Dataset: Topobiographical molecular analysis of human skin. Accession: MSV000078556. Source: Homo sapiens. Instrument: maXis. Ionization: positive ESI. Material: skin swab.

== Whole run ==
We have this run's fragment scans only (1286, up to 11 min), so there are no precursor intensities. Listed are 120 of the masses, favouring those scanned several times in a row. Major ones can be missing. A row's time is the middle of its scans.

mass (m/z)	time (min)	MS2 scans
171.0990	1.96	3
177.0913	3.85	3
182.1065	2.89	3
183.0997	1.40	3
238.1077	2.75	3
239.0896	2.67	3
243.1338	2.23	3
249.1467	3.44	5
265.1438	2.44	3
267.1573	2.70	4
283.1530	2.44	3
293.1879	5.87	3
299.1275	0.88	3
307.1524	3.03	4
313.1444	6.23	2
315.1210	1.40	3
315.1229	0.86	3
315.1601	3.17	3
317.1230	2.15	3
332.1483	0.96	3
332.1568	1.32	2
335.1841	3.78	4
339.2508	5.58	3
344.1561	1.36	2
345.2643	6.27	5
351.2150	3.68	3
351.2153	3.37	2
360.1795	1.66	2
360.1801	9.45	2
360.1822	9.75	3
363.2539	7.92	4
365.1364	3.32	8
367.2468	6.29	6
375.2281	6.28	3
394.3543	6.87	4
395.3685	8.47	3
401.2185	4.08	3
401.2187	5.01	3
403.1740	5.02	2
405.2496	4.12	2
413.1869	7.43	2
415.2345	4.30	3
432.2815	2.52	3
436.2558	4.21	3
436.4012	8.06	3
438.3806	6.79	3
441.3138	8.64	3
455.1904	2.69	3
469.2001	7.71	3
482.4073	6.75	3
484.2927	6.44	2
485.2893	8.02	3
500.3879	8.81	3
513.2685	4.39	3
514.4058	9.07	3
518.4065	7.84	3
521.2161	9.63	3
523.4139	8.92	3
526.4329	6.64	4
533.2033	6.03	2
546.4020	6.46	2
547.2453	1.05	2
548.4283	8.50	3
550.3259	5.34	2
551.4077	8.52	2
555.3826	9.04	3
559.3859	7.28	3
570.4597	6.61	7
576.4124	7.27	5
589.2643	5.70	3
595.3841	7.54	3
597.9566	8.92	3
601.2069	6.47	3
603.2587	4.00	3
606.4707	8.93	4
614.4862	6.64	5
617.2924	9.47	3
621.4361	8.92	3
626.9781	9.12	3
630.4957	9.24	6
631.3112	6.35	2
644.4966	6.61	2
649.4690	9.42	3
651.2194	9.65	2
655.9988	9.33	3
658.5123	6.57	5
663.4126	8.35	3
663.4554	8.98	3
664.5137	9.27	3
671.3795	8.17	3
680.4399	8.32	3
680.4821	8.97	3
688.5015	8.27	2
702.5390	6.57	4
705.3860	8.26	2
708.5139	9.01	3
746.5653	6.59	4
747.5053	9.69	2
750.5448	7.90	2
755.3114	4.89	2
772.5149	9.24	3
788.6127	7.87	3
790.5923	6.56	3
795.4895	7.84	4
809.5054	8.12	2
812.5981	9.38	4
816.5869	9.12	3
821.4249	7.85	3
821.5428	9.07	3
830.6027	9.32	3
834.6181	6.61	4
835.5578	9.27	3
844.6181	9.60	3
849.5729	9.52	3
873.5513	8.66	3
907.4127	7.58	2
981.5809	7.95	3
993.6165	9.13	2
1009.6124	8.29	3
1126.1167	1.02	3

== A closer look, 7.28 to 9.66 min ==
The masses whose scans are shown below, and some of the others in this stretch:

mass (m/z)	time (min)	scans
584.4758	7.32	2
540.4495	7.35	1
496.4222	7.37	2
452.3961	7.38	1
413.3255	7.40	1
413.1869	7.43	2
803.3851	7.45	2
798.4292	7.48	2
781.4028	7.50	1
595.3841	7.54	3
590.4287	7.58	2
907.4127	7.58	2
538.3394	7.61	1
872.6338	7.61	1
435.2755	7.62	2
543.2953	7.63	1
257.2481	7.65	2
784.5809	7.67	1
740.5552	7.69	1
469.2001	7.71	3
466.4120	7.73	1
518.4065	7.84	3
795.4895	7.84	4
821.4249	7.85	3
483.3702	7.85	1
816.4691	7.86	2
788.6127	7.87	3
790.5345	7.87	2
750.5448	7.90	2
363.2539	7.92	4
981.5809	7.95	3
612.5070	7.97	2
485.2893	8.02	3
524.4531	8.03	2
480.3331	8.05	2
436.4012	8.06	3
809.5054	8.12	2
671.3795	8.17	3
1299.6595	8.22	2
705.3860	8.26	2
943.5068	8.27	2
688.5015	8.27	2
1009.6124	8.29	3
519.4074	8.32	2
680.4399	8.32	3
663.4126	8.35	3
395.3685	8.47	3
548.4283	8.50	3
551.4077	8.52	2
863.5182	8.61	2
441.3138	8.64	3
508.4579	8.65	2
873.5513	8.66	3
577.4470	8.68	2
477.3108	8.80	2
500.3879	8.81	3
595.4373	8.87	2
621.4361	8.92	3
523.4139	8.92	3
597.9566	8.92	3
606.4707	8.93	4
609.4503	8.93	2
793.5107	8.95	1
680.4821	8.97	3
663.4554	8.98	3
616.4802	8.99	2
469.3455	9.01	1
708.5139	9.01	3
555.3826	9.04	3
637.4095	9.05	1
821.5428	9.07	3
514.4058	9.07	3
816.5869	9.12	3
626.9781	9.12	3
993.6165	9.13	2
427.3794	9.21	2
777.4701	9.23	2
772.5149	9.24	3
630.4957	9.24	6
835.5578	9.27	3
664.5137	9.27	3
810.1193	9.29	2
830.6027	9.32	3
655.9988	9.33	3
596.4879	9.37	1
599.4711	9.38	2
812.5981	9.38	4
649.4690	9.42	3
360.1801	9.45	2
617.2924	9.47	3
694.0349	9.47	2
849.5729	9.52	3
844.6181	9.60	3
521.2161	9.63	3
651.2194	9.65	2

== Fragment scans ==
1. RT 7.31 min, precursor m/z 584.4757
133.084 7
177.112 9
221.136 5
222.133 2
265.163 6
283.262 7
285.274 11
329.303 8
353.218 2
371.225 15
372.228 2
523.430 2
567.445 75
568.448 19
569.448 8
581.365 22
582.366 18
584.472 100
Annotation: Tentatively CCCCCCCCCCCCCCOCCOCCOCCOCCOCCOCCOCCOCCO or a related isomer (C30H62O9, [M+NH4]+).
Peaks:
- m/z 584.472 C30H66NO9+ (precursor)
- m/z 567.445 C30H63O9+ loss of NH3
- m/z 371.225 C16H35O9+
- m/z 285.274 C18H37O2+
- m/z 283.262 C18H35O2+
- m/z 265.163 C12H25O6+
- m/z 221.136 C10H21O5+
- m/z 177.112 C8H17O4+
- m/z 133.084 C6H13O3+

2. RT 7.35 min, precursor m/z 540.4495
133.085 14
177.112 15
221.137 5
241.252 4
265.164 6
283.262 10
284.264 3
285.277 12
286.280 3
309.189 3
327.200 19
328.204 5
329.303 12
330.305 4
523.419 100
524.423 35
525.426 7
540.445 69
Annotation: Tentatively CCCCCCCCCCCCCCOCCOCCOCCOCCOCCOCCOCCO or a related isomer (C28H58O8, [M+NH4]+).
Peaks:
- m/z 540.445 C28H62NO8+ (precursor)
- m/z 523.419 C28H59O8+ loss of NH3
- m/z 327.200 C14H31O8+
- m/z 285.277 C18H37O2+
- m/z 283.262 C18H35O2+
- m/z 265.164 C12H25O6+
- m/z 241.252 C16H33O+

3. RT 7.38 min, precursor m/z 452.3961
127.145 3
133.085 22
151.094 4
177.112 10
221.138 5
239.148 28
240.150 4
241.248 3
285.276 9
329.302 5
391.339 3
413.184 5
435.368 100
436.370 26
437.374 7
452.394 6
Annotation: Tentatively CCCCCCCCCCCCCCOCCOCCOCCOCCOCCO or a related isomer (C24H50O6, [M+NH4]+).
Peaks:
- m/z 452.394 C24H54NO6+ (precursor)
- m/z 435.368 C24H51O6+ loss of NH3
- m/z 239.148 C10H23O6+
- m/z 151.094 C6H15O4+

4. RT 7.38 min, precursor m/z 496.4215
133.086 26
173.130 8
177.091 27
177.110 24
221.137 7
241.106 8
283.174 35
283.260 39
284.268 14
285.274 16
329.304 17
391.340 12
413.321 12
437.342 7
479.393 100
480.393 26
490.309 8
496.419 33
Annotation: Tentatively 3,6,9,12,15,18-Hexaoxadotriacontan-1-ol, CCCCCCCCCCCCCCOCCOCCOCCOCCOCCOCCO or a related isomer (C26H54O7, [M+NH4]+).
Peaks:
- m/z 496.419 C26H58NO7+ (precursor)
- m/z 479.393 C26H55O7+ loss of NH3
- m/z 437.342 C23H49O7+ loss of C3H9N
- m/z 391.340 C22H47O5+
- m/z 283.174 C12H27O7+
- m/z 177.091 C11H13O2+
- m/z 173.130 C13H17+

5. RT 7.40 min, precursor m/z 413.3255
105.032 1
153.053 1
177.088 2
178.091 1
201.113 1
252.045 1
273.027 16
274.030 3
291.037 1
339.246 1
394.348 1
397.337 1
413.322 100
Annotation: Ion formula probably C22H46NaO5+. This ion alone may not settle the call.

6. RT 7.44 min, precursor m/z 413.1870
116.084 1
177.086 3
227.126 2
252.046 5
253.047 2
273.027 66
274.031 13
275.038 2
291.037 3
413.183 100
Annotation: Tentatively Isodecyl diphenyl phosphate, CC(C)CCCCCCCOP(=O)(Oc1ccccc1)Oc1ccccc1 (C22H31O4P, [M+Na]+).
Candidates for C22H31O4P [M+Na]+, with the chance of each:
- Isodecyl diphenyl phosphate, CC(C)CCCCCCCOP(=O)(Oc1ccccc1)Oc1ccccc1: 55%
- decyl diphenyl phosphate, CCCCCCCCCCOP(=O)(Oc1ccccc1)Oc1ccccc1: 10%
- 3,7-dimethyloctyl diphenyl phosphate, CC(C)CCCC(C)CCOP(=O)(Oc1ccccc1)Oc1ccccc1: 3%
- not listed: 32%
Peaks:
- m/z 413.183 C22H31NaO4P+ (precursor)
- m/z 273.027 C12H11NaO4P+

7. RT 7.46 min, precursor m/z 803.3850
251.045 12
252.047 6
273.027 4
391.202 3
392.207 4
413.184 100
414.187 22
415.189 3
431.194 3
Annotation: Elutes with scan 6, and the two masses fit one molecule, C22H31O4P, as [M+Na]+ there and [2M+Na]+ here. So this ion is probably C44H62NaO8P2+.

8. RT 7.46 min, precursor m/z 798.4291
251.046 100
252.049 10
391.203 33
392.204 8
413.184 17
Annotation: Ion formula probably C44H66NO8P2+. This ion alone may not settle the call.

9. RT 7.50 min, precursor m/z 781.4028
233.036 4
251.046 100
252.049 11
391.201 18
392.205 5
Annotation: Composition C44H63O8P2+; not identified further.

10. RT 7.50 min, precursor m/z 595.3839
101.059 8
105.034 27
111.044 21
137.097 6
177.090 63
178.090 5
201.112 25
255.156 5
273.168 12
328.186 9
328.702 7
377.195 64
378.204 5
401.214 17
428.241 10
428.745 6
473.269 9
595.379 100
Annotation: Ion formula probably C31H56NaO9+. This ion alone may not settle the call.
Peaks:
- m/z 595.379 C31H56NaO9+ (precursor)
- m/z 377.195 C19H30NaO6+
- m/z 201.112 C10H17O4+
- m/z 137.097 C9H13O+
- m/z 111.044 C6H7O2+
- m/z 105.034 C7H5O+
- m/z 101.059 C5H9O2+

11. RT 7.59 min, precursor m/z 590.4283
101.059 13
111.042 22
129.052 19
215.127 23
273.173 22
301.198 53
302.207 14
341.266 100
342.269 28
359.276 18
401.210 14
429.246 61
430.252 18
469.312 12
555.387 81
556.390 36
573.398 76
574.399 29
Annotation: Ion formula probably C31H60NO9+.
Peaks:
- m/z 573.398 C31H57O9+ loss of NH3
- m/z 555.387 C31H55O8+ loss of H2O + NH3
- m/z 359.276 C20H39O5+
- m/z 341.266 C20H37O4+
- m/z 301.198 C16H29O5+
- m/z 215.127 C11H19O4+
- m/z 111.042 C6H7O2+
- m/z 101.059 C5H9O2+

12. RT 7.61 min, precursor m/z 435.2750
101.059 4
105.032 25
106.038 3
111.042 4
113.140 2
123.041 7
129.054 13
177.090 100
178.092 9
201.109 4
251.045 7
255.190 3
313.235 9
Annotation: Ion formula probably C25H39O6+.
Peaks:
- m/z 313.235 C18H33O4+
- m/z 177.090 C11H13O2+
- m/z 129.054 C6H9O3+
- m/z 111.042 C6H7O2+
- m/z 105.032 C7H5O+
- m/z 101.059 C5H9O2+

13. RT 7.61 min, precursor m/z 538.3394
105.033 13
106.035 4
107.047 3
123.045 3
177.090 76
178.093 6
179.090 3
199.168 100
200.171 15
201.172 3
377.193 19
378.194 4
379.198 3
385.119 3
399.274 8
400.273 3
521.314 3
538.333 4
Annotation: C29H48NO8+; most likely C29H44O8 as [M+NH4]+. No structure assigned.
Peaks:
- m/z 538.333 C29H48NO8+ (precursor)
- m/z 377.193 C21H29O6+
- m/z 199.168 C12H23O2+
- m/z 177.090 C11H13O2+
- m/z 105.033 C7H5O+

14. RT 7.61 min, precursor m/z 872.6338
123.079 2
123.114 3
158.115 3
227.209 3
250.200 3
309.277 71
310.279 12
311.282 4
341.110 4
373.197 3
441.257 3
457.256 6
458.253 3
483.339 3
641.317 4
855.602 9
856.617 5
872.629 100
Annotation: C44H90NO15+; most likely C44H86O15 as [M+NH4]+. No structure assigned. A better scan would help confirm this.
Candidates for C44H86O15 [M+NH4]+, with the chance of each:
- CCCCCCCCC=CCCCCCCCC(=O)OCCOCCOCCOCCOCCOCCOCCOCCOCCOCCOCCOCCOCCO (in silico): 14%
- not listed: 86%
Peaks:
- m/z 872.629 C44H90NO15+ (precursor)
- m/z 855.602 C44H87O15+ loss of NH3
- m/z 309.277 C20H37O2+
- m/z 123.114 C9H15+

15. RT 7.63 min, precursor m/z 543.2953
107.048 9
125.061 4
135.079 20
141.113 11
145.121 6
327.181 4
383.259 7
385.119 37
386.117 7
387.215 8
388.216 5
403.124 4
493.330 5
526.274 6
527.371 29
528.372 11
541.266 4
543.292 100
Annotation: Comes out with scan 13, and the two masses fit one molecule, C29H44O8, as [M+NH4]+ there and [M+Na]+ here. The ion is then C29H44NaO8+.
Peaks:
- m/z 543.292 C29H44NaO8+ (precursor)
- m/z 385.119 C19H22NaO7+
- m/z 327.181 C17H27O6+
- m/z 145.121 C8H17O2+
- m/z 107.048 C7H7O+

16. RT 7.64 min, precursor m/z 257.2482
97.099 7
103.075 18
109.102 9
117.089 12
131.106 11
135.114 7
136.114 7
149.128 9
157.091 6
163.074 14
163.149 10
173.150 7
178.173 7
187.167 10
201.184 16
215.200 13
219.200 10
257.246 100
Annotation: Composition C16H33O2+; not identified further.

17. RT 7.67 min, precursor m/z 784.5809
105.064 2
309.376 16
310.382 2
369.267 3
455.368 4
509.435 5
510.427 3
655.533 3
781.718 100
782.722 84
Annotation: Ion formula probably C40H82NO13+. A better scan would help confirm this. Some main peaks are unassigned, so the spectrum may be mixed.

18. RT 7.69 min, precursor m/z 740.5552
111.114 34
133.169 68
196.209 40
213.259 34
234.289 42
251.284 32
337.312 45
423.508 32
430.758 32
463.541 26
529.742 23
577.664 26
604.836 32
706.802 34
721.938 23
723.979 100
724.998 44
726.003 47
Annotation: Ion formula probably C38H78NO12+. A better scan would help confirm this.

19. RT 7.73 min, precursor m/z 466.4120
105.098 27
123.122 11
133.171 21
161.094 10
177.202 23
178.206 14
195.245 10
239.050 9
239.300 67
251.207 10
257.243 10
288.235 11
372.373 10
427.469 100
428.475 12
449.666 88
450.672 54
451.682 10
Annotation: Ion formula probably C25H56NO6+. A better scan would help confirm this. Some main peaks are unassigned, so the spectrum may be mixed.

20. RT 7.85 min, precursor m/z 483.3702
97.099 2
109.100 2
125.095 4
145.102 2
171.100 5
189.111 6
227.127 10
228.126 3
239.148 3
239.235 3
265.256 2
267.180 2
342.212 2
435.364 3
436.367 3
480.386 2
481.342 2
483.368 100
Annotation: Composition C28H51O6+; not identified further. May be an in-source fragment.
Peaks:
- m/z 483.368 C28H51O6+ (precursor)
- m/z 267.180 C12H27O6+
- m/z 239.235 C16H31O+
- m/z 239.148 C10H23O6+
- m/z 227.127 C12H19O4+
- m/z 189.111 C9H17O4+
- m/z 171.100 C9H15O3+
- m/z 145.102 C11H13+
- m/z 125.095 C8H13O+
- m/z 109.100 C8H13+

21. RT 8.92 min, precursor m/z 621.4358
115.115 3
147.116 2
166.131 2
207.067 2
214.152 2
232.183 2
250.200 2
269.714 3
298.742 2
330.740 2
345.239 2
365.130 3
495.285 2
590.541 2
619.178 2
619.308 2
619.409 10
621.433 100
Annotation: Composition C34H62NaO8+; not identified further. This ion alone may not settle the call.

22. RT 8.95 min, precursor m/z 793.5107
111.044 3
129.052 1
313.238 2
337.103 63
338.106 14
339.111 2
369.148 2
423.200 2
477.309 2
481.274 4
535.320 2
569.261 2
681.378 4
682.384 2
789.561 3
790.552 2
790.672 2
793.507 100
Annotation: C42H74NaO12+; most likely C42H74O12 as [M+Na]+. No structure assigned.
Peaks:
- m/z 793.507 C42H74NaO12+ (precursor)
- m/z 681.378 C34H58NaO12+

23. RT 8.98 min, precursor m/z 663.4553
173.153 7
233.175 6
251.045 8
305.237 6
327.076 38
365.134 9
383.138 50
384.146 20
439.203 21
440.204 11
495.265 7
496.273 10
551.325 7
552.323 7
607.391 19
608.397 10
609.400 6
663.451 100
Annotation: Likely Tris(2,4-di-tert-butylphenyl)phosphate, CC(C)(C)c1ccc(OP(=O)(Oc2ccc(C(C)(C)C)cc2C(C)(C)C)Oc2ccc(C(C)(C)C)cc2C(C)(C)C)c(C(C)(C)C)c1 or a close isomer (C42H63O4P, [M+H]+).
Candidates for C42H63O4P [M+H]+, with the chance of each:
- Tris(2,4-di-tert-butylphenyl)phosphate, CC(C)(C)c1ccc(OP(=O)(Oc2ccc(C(C)(C)C)cc2C(C)(C)C)Oc2ccc(C(C)(C)C)cc2C(C)(C)C)c(C(C)(C)C)c1: 50%
- tris(3,4-ditert-butylphenyl) phosphate, CC(C)(C)c1ccc(OP(=O)(Oc2ccc(C(C)(C)C)c(C(C)(C)C)c2)Oc2ccc(C(C)(C)C)c(C(C)(C)C)c2)cc1C(C)(C)C: 4%
- not listed: 46%
Peaks:
- m/z 663.451 C42H64O4P+ (precursor)
- m/z 609.400 C38H58O4P+ loss of C4H6
- m/z 607.391 C38H56O4P+ loss of C4H8
- m/z 551.325 C34H48O4P+
- m/z 495.265 C30H40O4P+
- m/z 439.203 C26H32O4P+
- m/z 383.138 C22H24O4P+
- m/z 251.045 C12H12O4P+

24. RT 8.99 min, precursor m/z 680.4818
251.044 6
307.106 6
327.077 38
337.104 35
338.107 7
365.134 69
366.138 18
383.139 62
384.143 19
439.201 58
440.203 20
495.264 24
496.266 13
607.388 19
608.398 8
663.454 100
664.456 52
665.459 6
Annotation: Comes out with scan 23, and the two masses fit one molecule, C42H63O4P, as [M+H]+ there and [M+NH4]+ here. [M+NH4]+ of C42H63O4P, probably Tris(2,4-di-tert-butylphenyl)phosphate, CC(C)(C)c1ccc(OP(=O)(Oc2ccc(C(C)(C)C)cc2C(C)(C)C)Oc2ccc(C(C)(C)C)cc2C(C)(C)C)c(C(C)(C)C)c1.
Candidates for C42H63O4P [M+NH4]+, with the chance of each:
- Tris(2,4-di-tert-butylphenyl)phosphate, CC(C)(C)c1ccc(OP(=O)(Oc2ccc(C(C)(C)C)cc2C(C)(C)C)Oc2ccc(C(C)(C)C)cc2C(C)(C)C)c(C(C)(C)C)c1: 83%
- not listed: 17%
Peaks:
- m/z 663.454 C42H64O4P+ loss of NH3
- m/z 607.388 C38H56O4P+ loss of C4H11N
- m/z 495.264 C30H40O4P+
- m/z 439.201 C26H32O4P+
- m/z 383.139 C22H24O4P+
- m/z 307.106 C16H20O4P+
- m/z 251.044 C12H12O4P+

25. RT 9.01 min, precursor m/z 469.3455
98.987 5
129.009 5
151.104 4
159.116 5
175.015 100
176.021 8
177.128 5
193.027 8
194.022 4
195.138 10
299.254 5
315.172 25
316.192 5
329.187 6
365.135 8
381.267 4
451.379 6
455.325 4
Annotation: C27H50O4P+; most likely C27H49O4P as [M+H]+. No structure assigned.
Candidates for C27H49O4P [M+H]+, with the chance of each:
- CC(C)CCCCCCCCOP(=O)(OCCCCCCCC(C)C)Oc1ccccc1 (in silico): 13%
- CCCCCCCCCCCOP(=O)(OCCCCCCCCCC)Oc1ccccc1 (in silico): 6%
- not listed: 81%
Peaks:
- m/z 455.325 C26H48O4P+ loss of CH2
- m/z 329.187 C17H30O4P+
- m/z 315.172 C16H28O4P+
- m/z 177.128 C12H17O+
- m/z 175.015 C6H8O4P+
- m/z 159.116 C12H15+

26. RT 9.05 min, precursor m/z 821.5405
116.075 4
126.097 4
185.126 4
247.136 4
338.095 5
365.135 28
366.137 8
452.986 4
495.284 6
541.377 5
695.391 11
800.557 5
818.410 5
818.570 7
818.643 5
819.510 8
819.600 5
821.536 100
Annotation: Ion formula probably C44H78NaO12+. This ion alone may not settle the call.

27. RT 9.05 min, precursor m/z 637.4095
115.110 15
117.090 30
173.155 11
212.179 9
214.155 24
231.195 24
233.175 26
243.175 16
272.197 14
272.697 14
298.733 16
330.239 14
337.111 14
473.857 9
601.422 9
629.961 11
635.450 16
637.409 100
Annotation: C34H62KO8+; most likely C34H62O8 as [M+K]+. No structure assigned. This ion alone may not settle the call.
Peaks:
- m/z 637.409 C34H62KO8+ (precursor)
- m/z 243.175 C17H23O+
- m/z 233.175 C12H25O4+
- m/z 231.195 C13H27O3+
- m/z 117.090 C6H13O2+
- m/z 115.110 C7H15O+

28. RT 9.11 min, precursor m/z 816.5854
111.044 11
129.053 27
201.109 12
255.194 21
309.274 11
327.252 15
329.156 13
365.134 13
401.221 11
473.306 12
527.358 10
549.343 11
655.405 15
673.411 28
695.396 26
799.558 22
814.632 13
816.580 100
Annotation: Ion formula probably C44H82NO12+. A better scan would help confirm this.
Peaks:
- m/z 816.580 C44H82NO12+ (precursor)
- m/z 799.558 C44H79O12+ loss of NH3
- m/z 673.411 C35H61O12+
- m/z 527.358 C29H51O8+
- m/z 473.306 C25H45O8+
- m/z 401.221 C31H29+
- m/z 329.156 C16H25O7+
- m/z 327.252 C19H35O4+
- m/z 309.274 C20H37O2+
- m/z 255.194 C15H27O3+
- m/z 201.109 C10H17O4+
- m/z 129.053 C6H9O3+
- m/z 111.044 C6H7O2+

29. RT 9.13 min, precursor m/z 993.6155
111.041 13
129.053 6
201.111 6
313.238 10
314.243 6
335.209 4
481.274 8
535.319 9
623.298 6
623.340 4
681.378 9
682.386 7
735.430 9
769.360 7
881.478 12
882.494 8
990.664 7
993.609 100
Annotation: C52H90NaO16+; most likely C52H90O16 as [M+Na]+. No structure assigned. A better scan would help confirm this.
Peaks:
- m/z 993.609 C52H90NaO16+ (precursor)
- m/z 881.478 C44H74NaO16+
- m/z 769.360 C36H58NaO16+
- m/z 313.238 C18H33O4+
- m/z 129.053 C6H9O3+
- m/z 111.041 C4H8NaO2+

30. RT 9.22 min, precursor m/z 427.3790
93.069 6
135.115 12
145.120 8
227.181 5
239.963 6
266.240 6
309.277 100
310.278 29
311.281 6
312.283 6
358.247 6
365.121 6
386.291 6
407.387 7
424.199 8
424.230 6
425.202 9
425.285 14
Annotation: Ion formula probably C26H51O4+.
Candidates for C26H50O4 [M+H]+, with the chance of each:
- 2-(2-butoxyethoxy)ethyl (Z)-octadec-9-enoate, CCCCCCCCC=CCCCCCCCC(=O)OCCOCCOCCCC: 18%
- 2-octanoyloxyoctadecanoic acid, CCCCCCCCCCCCCCCCC(OC(=O)CCCCCCC)C(=O)O: 5%
- CCCCCCCCC=CCCCCCCCC(=O)OCCOCC(C)OCCC (in silico): 3%
- not listed: 74%
Peaks:
- m/z 309.277 C20H37O2+
- m/z 145.120 C8H17O2+
- m/z 135.115 C10H15+
- m/z 93.069 C7H9+

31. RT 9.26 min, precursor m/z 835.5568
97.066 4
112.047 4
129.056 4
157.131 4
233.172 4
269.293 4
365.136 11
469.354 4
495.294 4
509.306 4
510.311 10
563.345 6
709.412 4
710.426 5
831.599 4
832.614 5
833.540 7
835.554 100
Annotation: Ion formula probably C45H80NaO12+. This ion alone may not settle the call.
Peaks:
- m/z 835.554 C45H80NaO12+ (precursor)
- m/z 709.412 C36H62NaO12+
- m/z 563.345 C28H51O11+
- m/z 469.354 C27H49O6+
- m/z 233.172 C12H25O4+

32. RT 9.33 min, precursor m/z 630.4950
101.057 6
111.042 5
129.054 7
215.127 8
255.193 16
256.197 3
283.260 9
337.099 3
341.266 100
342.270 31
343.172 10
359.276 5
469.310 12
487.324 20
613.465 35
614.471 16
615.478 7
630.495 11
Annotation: C35H68NO8+; most likely C35H64O8 as [M+NH4]+. No structure assigned.
Peaks:
- m/z 630.495 C35H68NO8+ (precursor)
- m/z 613.465 C35H65O8+ loss of NH3
- m/z 487.324 C26H47O8+
- m/z 359.276 C20H39O5+
- m/z 343.172 C17H27O7+
- m/z 341.266 C20H37O4+
- m/z 283.260 C18H35O2+
- m/z 255.193 C15H27O3+
- m/z 215.127 C11H19O4+
- m/z 129.054 C6H9O3+
- m/z 111.042 C6H7O2+

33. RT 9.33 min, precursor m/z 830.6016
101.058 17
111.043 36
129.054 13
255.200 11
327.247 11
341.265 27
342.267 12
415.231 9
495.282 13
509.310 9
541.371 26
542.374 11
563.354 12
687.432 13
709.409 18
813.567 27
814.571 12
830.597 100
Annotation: Ion formula probably C45H84NO12+. A better scan would help confirm this.
Peaks:
- m/z 830.597 C45H84NO12+ (precursor)
- m/z 813.567 C45H81O12+ loss of NH3
- m/z 687.432 C36H63O12+
- m/z 541.371 C30H53O8+
- m/z 495.282 C23H43O11+
- m/z 415.231 C21H35O8+
- m/z 341.265 C20H37O4+
- m/z 129.054 C6H9O3+
- m/z 111.043 C6H7O2+
- m/z 101.058 C5H9O2+

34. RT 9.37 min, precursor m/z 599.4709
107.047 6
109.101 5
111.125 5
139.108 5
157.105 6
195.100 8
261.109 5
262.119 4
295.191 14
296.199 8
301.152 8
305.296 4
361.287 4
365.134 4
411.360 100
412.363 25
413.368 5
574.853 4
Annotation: Ion formula probably C38H63O5+. A better scan would help confirm this.
Candidates for C38H62O5 [M+H]+, with the chance of each:
- CCC(CCC(C)C1CCC2C3C(=O)C=C4CC(OC(=O)CCCCCCCC(=O)O)CCC4(C)C3CCC12C)C(C)C (in silico): 10%
- not listed: 90%
Peaks:
- m/z 411.360 C29H47O+
- m/z 295.191 C17H27O4+
- m/z 261.109 C15H17O4+
- m/z 195.100 C11H15O3+
- m/z 109.101 C8H13+
- m/z 107.047 C7H7O+

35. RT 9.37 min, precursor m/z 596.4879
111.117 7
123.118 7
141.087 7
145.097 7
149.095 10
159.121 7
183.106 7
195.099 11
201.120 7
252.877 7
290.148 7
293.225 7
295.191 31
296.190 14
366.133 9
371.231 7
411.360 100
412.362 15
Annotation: Ion formula probably C35H66NO6+. A better scan would help confirm this. Some main peaks are unassigned, so the spectrum may be mixed.

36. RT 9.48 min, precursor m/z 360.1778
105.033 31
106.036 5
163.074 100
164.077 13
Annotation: Likely Di(propylene glycol) dibenzoate, CC(COCC(C)OC(=O)c1ccccc1)OC(=O)c1ccccc1 or a close isomer (C20H22O5, [M+NH4]+). Class: Benzene and substituted derivatives.
Candidates for C20H22O5 [M+NH4]+, with the chance of each:
- Di(propylene glycol) dibenzoate, CC(COCC(C)OC(=O)c1ccccc1)OC(=O)c1ccccc1: 34%
- 2-(2-benzoyloxypropoxy)propyl benzoate, CC(COC(=O)c1ccccc1)OCC(C)OC(=O)c1ccccc1: 14%
- 2-(1-benzoyloxypropan-2-yloxy)propyl benzoate, CC(COC(=O)c1ccccc1)OC(C)COC(=O)c1ccccc1: 6%
- 3-(3-benzoyloxypropoxy)propyl benzoate, O=C(OCCCOCCCOC(=O)c1ccccc1)c1ccccc1: 4%
- not listed: 42%
Peaks:
- m/z 163.074 C10H11O2+
- m/z 105.033 C7H5O+

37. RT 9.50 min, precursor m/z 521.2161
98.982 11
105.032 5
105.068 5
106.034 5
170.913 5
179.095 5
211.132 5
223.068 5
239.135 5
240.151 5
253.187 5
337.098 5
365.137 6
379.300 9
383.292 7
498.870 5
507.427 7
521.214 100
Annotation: Ion formula probably C28H34NaO8+. This ion alone may not settle the call.

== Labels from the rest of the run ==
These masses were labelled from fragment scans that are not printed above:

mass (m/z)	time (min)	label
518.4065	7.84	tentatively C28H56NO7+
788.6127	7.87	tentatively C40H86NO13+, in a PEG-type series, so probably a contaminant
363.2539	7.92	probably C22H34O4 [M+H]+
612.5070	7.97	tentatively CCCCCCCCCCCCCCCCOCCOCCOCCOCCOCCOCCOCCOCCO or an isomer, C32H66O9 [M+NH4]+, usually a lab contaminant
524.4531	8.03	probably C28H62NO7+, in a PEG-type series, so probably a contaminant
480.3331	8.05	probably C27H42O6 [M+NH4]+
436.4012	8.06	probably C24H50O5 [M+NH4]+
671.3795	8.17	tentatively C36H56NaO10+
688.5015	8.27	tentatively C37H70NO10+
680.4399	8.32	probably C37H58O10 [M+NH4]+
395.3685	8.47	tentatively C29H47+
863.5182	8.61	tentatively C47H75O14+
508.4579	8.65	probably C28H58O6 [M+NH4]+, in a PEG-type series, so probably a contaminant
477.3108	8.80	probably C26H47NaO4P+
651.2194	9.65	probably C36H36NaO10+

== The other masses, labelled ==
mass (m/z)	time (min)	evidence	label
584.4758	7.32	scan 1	tentatively CCCCCCCCCCCCCCOCCOCCOCCOCCOCCOCCOCCOCCO or an isomer, C30H62O9 [M+NH4]+, usually a lab contaminant
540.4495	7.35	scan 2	tentatively CCCCCCCCCCCCCCOCCOCCOCCOCCOCCOCCOCCO or an isomer, C28H58O8 [M+NH4]+, usually a lab contaminant
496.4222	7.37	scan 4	tentatively 3,6,9,12,15,18-Hexaoxadotriacontan-1-ol or an isomer, C26H54O7 [M+NH4]+, usually a lab contaminant
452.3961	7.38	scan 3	tentatively CCCCCCCCCCCCCCOCCOCCOCCOCCOCCO or an isomer, C24H50O6 [M+NH4]+, usually a lab contaminant
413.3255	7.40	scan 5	tentatively C22H46NaO5+
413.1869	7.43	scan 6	tentatively Isodecyl diphenyl phosphate, C22H31O4P [M+Na]+, usually a lab contaminant
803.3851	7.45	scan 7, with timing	probably [2M+Na]+ of the molecule that gives 413.1869 (tentatively Isodecyl diphenyl phosphate), usually a lab contaminant
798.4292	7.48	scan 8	tentatively C44H66NO8P2+
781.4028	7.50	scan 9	C44H63O8P2+
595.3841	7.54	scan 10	tentatively C31H56NaO9+
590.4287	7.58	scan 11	tentatively C31H60NO9+
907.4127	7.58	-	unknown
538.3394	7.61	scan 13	probably C29H44O8 [M+NH4]+
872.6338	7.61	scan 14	probably C44H86O15 [M+NH4]+
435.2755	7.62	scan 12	tentatively C25H39O6+
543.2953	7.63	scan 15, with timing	probably [M+Na]+ of the molecule that gives 538.3394 (C29H44O8)
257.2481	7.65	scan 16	probably C16H33O2+
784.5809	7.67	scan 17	tentatively C40H82NO13+ (the spectrum may be mixed)
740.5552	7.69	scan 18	tentatively C38H78NO12+
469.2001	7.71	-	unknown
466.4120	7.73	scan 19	tentatively C25H56NO6+ (the spectrum may be mixed)
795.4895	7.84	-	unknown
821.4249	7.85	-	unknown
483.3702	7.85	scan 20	probably C28H51O6+
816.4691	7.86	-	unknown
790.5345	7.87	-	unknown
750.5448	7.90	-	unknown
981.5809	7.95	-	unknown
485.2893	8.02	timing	probably [M+Na]+ of the molecule that gives 480.3331 (C27H42O6)
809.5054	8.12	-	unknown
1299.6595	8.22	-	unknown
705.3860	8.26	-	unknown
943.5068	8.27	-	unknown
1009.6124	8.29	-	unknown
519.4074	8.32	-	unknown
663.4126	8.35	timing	probably [M+H]+ of the molecule that gives 680.4399 (C37H58O10)
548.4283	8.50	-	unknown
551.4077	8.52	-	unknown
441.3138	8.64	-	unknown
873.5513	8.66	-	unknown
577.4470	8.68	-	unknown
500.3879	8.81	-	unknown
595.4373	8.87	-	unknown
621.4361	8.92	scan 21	probably C34H62NaO8+
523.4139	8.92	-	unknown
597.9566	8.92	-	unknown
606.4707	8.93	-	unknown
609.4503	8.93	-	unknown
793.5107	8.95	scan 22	probably C42H74O12 [M+Na]+
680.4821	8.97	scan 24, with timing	probably [M+NH4]+ of the molecule that gives 663.4554 (likely Tris(2,4-di-tert-butylphenyl)phosphate or an isomer), usually a lab contaminant
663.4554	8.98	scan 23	likely Tris(2,4-di-tert-butylphenyl)phosphate or an isomer, C42H63O4P [M+H]+, usually a lab contaminant
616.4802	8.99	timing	probably [M+NH4]+ of the molecule that gives 637.4095 (C34H62O8)
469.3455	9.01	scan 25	probably C27H49O4P [M+H]+
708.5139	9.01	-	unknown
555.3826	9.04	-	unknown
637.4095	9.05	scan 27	probably C34H62O8 [M+K]+
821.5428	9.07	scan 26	tentatively C44H78NaO12+
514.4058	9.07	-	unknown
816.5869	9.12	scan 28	tentatively C44H82NO12+
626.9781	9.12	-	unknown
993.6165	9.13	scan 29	probably C52H90O16 [M+Na]+
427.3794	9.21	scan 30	tentatively C26H51O4+
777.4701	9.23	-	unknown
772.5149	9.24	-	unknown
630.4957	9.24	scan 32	probably C35H64O8 [M+NH4]+
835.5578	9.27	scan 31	tentatively C45H80NaO12+
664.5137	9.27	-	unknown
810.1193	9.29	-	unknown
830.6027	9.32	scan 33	tentatively C45H84NO12+
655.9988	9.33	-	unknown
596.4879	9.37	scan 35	tentatively C35H66NO6+ (the spectrum may be mixed)
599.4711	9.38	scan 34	tentatively C38H63O5+
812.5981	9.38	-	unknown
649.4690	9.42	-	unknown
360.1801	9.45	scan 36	likely Di(propylene glycol) dibenzoate or an isomer, C20H22O5 [M+NH4]+, usually a lab contaminant
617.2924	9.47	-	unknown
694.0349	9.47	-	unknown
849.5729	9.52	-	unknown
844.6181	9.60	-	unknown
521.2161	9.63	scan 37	tentatively C28H34NaO8+

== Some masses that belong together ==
- At 7.43 min, 2 masses probably come from one molecule, tentatively Isodecyl diphenyl phosphate (C22H31O4P), usually a lab contaminant: 413.1869 [M+Na]+ and 803.3851 [2M+Na]+.
- At 7.61 min, 2 masses probably come from one molecule, C29H44O8: 538.3394 [M+NH4]+ and 543.2953 [M+Na]+.
- At 8.05 min, 2 masses probably come from one molecule, C27H42O6: 480.3331 [M+NH4]+ and 485.2893 [M+Na]+.
- At 8.32 min, 2 masses probably come from one molecule, C37H58O10: 680.4399 [M+NH4]+ and 663.4126 [M+H]+.
- At 8.98 min, 2 masses probably come from one molecule, likely Tris(2,4-di-tert-butylphenyl)phosphate or an isomer (C42H63O4P), usually a lab contaminant: 663.4554 [M+H]+ and 680.4821 [M+NH4]+.
- At 9.05 min, 2 masses probably come from one molecule, C34H62O8: 637.4095 [M+K]+ and 616.4802 [M+NH4]+.